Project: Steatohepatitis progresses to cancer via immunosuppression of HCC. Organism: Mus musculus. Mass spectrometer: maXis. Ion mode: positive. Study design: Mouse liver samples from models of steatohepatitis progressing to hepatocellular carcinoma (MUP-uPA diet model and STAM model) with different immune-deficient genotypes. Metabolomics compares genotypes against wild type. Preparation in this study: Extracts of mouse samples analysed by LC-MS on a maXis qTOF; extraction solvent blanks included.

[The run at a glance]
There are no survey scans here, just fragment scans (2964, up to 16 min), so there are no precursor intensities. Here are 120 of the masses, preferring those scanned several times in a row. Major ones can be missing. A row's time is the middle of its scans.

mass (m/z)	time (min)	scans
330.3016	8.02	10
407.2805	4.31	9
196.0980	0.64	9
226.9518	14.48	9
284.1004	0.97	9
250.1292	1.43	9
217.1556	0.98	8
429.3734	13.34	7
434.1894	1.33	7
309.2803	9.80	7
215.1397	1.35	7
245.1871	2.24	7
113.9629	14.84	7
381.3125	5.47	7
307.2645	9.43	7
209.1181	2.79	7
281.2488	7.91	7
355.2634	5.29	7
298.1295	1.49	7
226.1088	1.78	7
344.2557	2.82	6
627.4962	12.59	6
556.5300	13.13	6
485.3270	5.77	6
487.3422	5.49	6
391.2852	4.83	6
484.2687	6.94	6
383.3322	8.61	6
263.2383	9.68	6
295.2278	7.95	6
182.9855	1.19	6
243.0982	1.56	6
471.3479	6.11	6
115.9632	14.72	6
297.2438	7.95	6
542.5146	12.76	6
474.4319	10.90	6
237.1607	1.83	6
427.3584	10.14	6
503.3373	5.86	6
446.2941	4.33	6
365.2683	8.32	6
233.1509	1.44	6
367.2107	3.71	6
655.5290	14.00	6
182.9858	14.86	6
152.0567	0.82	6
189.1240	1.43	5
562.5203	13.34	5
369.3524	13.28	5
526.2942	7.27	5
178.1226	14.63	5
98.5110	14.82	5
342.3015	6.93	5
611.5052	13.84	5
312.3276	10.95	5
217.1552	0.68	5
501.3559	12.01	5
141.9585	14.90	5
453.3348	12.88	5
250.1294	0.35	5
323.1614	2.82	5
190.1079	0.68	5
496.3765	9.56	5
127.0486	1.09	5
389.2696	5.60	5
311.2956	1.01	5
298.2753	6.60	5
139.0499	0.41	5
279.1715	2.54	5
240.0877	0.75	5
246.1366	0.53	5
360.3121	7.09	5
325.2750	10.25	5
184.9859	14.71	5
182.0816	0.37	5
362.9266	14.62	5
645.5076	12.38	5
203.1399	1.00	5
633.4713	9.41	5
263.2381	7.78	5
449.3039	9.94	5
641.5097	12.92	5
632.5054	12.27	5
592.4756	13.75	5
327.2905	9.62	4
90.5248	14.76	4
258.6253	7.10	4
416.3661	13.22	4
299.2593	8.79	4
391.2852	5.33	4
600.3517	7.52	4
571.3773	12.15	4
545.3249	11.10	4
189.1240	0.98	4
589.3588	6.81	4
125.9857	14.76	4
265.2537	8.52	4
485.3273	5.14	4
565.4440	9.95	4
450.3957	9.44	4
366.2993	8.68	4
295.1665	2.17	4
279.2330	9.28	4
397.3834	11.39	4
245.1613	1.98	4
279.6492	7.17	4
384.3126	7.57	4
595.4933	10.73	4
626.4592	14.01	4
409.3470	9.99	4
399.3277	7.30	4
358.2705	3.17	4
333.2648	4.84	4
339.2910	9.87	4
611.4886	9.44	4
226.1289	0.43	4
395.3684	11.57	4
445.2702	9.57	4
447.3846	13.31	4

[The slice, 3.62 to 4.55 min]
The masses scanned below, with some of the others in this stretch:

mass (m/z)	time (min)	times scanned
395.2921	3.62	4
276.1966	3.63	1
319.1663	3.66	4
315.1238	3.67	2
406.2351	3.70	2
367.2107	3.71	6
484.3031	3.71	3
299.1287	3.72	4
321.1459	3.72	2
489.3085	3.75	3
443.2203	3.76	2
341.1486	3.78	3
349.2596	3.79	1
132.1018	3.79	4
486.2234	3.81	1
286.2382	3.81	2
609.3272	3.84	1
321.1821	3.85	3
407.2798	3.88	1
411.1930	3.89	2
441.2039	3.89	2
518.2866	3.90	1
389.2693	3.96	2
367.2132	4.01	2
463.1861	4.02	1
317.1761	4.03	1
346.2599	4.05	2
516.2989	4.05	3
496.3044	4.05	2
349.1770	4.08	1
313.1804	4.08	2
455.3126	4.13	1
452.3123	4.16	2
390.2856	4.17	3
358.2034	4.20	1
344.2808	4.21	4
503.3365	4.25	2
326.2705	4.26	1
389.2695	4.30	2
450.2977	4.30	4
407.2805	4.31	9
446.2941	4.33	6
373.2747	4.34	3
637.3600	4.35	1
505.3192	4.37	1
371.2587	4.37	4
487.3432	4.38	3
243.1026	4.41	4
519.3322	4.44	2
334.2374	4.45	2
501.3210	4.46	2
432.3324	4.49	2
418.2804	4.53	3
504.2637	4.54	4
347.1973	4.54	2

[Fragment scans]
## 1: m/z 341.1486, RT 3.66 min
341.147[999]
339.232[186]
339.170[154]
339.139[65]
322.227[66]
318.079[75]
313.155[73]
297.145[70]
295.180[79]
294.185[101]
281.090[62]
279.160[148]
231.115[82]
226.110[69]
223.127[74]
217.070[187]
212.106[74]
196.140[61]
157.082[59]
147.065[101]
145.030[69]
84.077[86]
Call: Best ion formula, uncertain: C17H22N2NaO4+. This ion alone may not settle the call.

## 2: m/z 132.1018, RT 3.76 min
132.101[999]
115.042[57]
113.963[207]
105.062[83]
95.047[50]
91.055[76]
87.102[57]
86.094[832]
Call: Ion formula C6H14NO2+; adduct and structure open. This scan alone may not settle the call.

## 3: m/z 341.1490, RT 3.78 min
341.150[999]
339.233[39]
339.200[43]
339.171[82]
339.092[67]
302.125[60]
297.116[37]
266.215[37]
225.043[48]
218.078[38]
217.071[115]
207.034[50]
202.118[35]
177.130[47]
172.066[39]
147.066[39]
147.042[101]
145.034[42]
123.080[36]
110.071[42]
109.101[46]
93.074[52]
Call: Fragments with one fitting formula: 123.080 C8H11O+, 110.071 C5H8N3+, 109.101 C8H13+. Possible markers: 110.071 (histidine immonium). Formula: undetermined. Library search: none.

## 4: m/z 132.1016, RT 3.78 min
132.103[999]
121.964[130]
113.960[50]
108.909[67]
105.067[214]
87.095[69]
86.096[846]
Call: Likely formula C6H13NO2 ([M+H]+, ion C6H14NO2+). This scan alone may not settle the call. Estimated probability 0.85.
Assigned peaks:
86.096 C5H12N+ (CH2O2 lost)
132.103 C6H14NO2+ (precursor)
Structure candidates for C6H13NO2 [M+H]+, most likely first:
Leucine, CC(C)CC(N)C(=O)O 0.27
not listed 0.73

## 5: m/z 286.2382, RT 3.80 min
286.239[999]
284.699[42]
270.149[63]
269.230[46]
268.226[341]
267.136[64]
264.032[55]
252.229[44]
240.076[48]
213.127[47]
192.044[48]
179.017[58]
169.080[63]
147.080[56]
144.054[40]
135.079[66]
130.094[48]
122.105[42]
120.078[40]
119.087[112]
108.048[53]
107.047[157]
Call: Best ion formula, uncertain: C16H32NO3+.

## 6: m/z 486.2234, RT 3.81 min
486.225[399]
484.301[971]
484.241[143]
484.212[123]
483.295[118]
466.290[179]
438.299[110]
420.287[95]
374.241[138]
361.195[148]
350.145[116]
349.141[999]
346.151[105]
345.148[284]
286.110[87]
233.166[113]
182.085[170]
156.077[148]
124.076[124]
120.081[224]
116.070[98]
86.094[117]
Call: Fragments with one fitting formula: 124.076 C7H10NO+, 120.081 C8H10N+. Possible markers: 120.081 (phenylalanine immonium). Formula: undetermined. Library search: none.

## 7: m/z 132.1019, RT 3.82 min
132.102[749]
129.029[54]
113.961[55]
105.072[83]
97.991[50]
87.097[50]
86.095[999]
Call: Ion formula C6H14NO2+; adduct and structure open. This scan alone may not settle the call.

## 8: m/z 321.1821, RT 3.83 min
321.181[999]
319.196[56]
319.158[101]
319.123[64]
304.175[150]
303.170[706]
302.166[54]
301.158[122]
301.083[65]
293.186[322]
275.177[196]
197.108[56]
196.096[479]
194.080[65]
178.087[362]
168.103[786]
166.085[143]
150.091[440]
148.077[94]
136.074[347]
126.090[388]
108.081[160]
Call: Likely formula C17H24N2O4 ([M+H]+, ion C17H25N2O4+). This scan alone may not settle the call. Estimated probability 0.78.
Assigned peaks:
108.081 C7H10N+
150.091 C9H12NO+
166.085 C9H12NO2+
178.087 C10H12NO2+
196.096 C10H14NO3+
293.186 C16H25N2O3+ (CO lost)
303.170 C17H23N2O3+ (H2O lost)
321.181 C17H25N2O4+ (precursor)

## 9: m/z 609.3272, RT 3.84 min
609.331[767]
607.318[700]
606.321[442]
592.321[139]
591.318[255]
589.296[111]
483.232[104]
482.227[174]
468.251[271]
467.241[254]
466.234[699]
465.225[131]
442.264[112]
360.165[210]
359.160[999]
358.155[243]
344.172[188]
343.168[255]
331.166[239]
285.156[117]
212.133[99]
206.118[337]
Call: Likely formula C33H44N4O7 ([M+H]+, ion C33H45N4O7+). Estimated probability 0.95.
Assigned peaks:
206.118 C12H16NO2+
285.156 C12H21N4O4+
331.166 C18H23N2O4+
343.168 C24H23O2+
344.172 C16H26NO7+
358.155 C22H20N3O2+
359.160 C19H23N2O5+
466.234 C26H32N3O5+
482.227 C26H32N3O6+
591.318 C33H43N4O6+ (H2O lost)
609.331 C33H45N4O7+ (precursor)

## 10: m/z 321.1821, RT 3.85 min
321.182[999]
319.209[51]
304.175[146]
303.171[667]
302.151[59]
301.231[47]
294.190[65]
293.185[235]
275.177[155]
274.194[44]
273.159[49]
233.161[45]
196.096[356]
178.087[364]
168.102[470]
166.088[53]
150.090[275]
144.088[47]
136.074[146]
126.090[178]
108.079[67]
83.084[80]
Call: Likely formula C17H24N2O4 ([M+H]+, ion C17H25N2O4+). This scan alone may not settle the call. Estimated probability 0.73.
Assigned peaks:
150.090 C9H12NO+
168.102 C9H14NO2+
178.087 C10H12NO2+
196.096 C10H14NO3+
273.159 C16H21N2O2+ (CH4O2 lost)
293.185 C16H25N2O3+ (CO lost)
303.171 C17H23N2O3+ (H2O lost)
321.182 C17H25N2O4+ (precursor)

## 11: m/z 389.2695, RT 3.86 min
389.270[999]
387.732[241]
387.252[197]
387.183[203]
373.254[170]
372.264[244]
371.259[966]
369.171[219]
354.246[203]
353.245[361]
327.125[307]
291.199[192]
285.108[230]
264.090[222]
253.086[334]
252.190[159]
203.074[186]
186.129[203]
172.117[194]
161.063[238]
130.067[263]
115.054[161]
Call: Ion formula C24H37O4+; adduct and structure open.

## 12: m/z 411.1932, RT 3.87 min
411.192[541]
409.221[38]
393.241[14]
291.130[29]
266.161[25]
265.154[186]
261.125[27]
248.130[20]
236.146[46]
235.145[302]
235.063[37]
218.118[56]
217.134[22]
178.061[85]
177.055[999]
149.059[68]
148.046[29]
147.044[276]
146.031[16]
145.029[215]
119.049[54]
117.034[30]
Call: [M+H]+ of C23H26N2O5, probably COc1cc(C=CC(=O)NCCCCNC(=O)C=Cc2ccc(O)cc2)ccc1O. Estimated probability 0.70.
Assigned peaks:
119.049 C8H7O+
145.029 C9H5O2+
147.044 C9H7O2+ coumaroyl acylium
149.059 C9H9O2+
177.055 C10H9O3+ feruloyl acylium
218.118 C13H16NO2+
235.145 C13H19N2O2+
265.154 C14H21N2O3+
411.192 C23H27N2O5+ (precursor)
Structure candidates for C23H26N2O5 [M+H]+, most likely first:
COc1cc(C=CC(=O)NCCCCNC(=O)C=Cc2ccc(O)cc2)ccc1O 0.70
Coumaroyl feruloylputrescine, COc1cc(C=CC(=O)N(CCCCN)C(=O)C=Cc2ccc(O)cc2)ccc1O 0.04
not listed 0.26

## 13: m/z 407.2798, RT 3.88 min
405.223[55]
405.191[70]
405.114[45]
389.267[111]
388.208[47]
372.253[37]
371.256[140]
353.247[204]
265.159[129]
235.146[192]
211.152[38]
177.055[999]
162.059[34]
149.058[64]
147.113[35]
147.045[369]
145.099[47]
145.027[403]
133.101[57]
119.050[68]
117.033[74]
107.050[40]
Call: Likely formula C24H38O5 ([M+H]+, ion C24H39O5+). Estimated probability 0.90. Likely class: Cinnamic acids and derivatives.
Assigned peaks:
117.033 C8H5O+
119.050 C8H7O+
133.101 C10H13+
145.027 C9H5O2+
147.045 C9H7O2+
177.055 C10H9O3+
353.247 C24H33O2+ (3 H2O lost)
389.267 C24H37O4+ (H2O lost)

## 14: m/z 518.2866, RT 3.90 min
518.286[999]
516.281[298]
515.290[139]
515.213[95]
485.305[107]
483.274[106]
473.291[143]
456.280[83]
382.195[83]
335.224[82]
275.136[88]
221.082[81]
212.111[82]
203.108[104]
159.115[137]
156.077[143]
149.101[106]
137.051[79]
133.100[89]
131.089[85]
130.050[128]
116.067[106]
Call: Best ion formula, uncertain: C23H46NNaO8P+. This ion alone may not settle the call.

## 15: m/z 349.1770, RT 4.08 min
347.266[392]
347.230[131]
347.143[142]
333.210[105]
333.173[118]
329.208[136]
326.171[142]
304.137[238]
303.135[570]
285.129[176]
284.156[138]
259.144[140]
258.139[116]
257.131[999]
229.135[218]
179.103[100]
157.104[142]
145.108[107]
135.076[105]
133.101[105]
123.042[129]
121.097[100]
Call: Mass differences fit C2H6O to 303.135. Fragments with one fitting formula: 145.108 C5H13N4O+, 133.101 C10H13+, 121.097 C4H13N2O2+. Formula: undetermined. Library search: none.

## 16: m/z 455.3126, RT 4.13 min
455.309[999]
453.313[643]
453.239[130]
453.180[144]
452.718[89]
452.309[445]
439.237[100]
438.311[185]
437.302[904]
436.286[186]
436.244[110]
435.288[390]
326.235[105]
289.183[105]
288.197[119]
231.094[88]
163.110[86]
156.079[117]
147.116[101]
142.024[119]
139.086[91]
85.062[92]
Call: Mass differences fit H2O to 437.302. Fragments with one fitting formula: 147.116 C11H15+. Formula: undetermined. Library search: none.

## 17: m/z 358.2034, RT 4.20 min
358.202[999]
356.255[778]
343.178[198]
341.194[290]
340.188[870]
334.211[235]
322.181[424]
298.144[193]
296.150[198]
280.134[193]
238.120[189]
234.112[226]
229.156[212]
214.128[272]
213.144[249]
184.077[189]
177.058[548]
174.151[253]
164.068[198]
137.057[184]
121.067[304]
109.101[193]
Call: Mass differences fit 2 H2O to 322.181. Fragments with one fitting formula: 109.101 C8H13+. Formula: undetermined. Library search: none.

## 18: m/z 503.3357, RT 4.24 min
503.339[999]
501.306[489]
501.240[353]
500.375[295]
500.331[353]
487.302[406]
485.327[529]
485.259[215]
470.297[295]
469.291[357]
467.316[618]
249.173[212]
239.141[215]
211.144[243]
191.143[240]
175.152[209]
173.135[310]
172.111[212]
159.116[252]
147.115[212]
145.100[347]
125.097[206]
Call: Best ion formula, uncertain: C30H47O6+. This scan alone may not settle the call.

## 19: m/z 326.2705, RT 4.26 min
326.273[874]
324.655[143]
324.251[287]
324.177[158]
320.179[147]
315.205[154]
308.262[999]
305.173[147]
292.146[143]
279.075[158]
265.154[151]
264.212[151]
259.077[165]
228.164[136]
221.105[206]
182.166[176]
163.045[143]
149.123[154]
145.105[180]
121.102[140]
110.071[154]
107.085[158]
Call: Fragments with one fitting formula: 110.071 C5H8N3+, 107.085 C8H11+. Possible markers: 110.071 (histidine immonium). Formula: undetermined. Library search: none.

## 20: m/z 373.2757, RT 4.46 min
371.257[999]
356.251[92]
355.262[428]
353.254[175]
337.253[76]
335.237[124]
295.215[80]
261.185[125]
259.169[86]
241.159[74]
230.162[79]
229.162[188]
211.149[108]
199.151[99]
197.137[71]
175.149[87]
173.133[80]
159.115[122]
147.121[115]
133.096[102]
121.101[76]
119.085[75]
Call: Ion formula C24H37O3+; adduct and structure open.

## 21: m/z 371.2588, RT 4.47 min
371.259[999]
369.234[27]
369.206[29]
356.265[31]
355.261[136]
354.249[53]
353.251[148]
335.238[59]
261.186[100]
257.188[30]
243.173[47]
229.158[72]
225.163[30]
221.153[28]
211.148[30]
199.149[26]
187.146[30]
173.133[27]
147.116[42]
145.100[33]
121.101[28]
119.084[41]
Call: Ion formula C24H35O3+; adduct and structure open.

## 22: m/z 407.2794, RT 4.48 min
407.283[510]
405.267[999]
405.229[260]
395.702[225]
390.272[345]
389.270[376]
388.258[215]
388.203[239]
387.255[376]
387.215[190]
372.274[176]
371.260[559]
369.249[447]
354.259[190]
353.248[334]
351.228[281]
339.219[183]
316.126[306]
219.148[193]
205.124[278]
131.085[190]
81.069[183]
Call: Mass differences fit 3 H2O to 353.248. Fragments with one fitting formula: 131.085 C10H11+. Formula: undetermined. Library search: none.

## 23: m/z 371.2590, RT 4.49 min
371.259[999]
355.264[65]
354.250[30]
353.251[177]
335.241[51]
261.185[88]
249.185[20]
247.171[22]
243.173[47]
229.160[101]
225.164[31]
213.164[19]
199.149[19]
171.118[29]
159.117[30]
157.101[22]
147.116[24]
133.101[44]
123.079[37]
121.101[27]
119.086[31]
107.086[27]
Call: Ion formula C24H35O3+; adduct and structure open.

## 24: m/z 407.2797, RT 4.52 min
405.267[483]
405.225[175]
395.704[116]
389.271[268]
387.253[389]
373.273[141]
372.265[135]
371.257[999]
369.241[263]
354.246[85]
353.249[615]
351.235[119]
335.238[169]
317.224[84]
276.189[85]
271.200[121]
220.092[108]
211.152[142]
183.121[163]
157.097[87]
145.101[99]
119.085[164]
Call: Likely formula C24H38O5 ([M+H]+, ion C24H39O5+).

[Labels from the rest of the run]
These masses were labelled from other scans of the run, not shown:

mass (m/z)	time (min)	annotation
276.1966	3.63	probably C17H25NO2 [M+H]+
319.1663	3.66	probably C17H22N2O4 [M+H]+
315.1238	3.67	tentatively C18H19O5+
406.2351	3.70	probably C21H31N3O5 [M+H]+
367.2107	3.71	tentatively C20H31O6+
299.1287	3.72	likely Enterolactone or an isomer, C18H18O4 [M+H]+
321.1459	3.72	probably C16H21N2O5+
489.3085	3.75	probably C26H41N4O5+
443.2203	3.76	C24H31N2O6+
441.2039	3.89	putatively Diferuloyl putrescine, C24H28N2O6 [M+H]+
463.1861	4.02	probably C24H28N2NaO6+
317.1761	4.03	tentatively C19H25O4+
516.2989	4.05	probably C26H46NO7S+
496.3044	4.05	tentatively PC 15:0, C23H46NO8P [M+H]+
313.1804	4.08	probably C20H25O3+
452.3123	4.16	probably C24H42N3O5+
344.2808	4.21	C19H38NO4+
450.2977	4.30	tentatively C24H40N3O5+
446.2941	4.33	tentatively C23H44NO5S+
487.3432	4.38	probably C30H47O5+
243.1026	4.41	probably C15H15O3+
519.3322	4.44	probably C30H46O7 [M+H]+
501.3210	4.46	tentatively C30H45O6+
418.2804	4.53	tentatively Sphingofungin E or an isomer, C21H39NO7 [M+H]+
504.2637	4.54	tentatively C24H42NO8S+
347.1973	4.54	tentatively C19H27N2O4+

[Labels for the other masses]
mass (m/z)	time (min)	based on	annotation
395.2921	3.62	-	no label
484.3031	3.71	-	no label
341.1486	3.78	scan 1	tentatively C17H22N2NaO4+
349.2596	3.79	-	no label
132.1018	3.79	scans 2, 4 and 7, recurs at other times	probably C6H13NO2 [M+H]+ (perhaps background, or a peak's tail)
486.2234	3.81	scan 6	no label
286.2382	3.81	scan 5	tentatively C16H32NO3+
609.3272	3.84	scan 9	probably C33H44N4O7 [M+H]+
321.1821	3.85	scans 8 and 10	probably C17H24N2O4 [M+H]+
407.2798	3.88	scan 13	probably C24H38O5 [M+H]+
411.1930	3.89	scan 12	likely COc1cc(C=CC(=O)NCCCCNC(=O)C=Cc2ccc(O)cc2)ccc1O, C23H26N2O5 [M+H]+
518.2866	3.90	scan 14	tentatively C23H46NNaO8P+
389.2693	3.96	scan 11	probably C24H37O4+
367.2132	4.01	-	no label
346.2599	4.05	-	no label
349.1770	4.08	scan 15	no label
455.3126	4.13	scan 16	no label
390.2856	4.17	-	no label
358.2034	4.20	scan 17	no label
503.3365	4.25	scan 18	tentatively C30H47O6+
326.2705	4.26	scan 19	no label
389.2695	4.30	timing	probably [M+H-H2O]+ of the molecule that gives 407.2805 (C24H38O5)
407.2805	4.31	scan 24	probably C24H38O5 [M+H]+
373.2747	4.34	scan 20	probably C24H37O3+
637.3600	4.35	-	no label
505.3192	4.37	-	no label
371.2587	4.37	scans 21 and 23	probably C24H35O3+
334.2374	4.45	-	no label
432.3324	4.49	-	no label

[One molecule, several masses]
- At 4.31 min, 2 masses probably come from one molecule, C24H38O5: 407.2805 [M+H]+ and 389.2695 [M+H-H2O]+.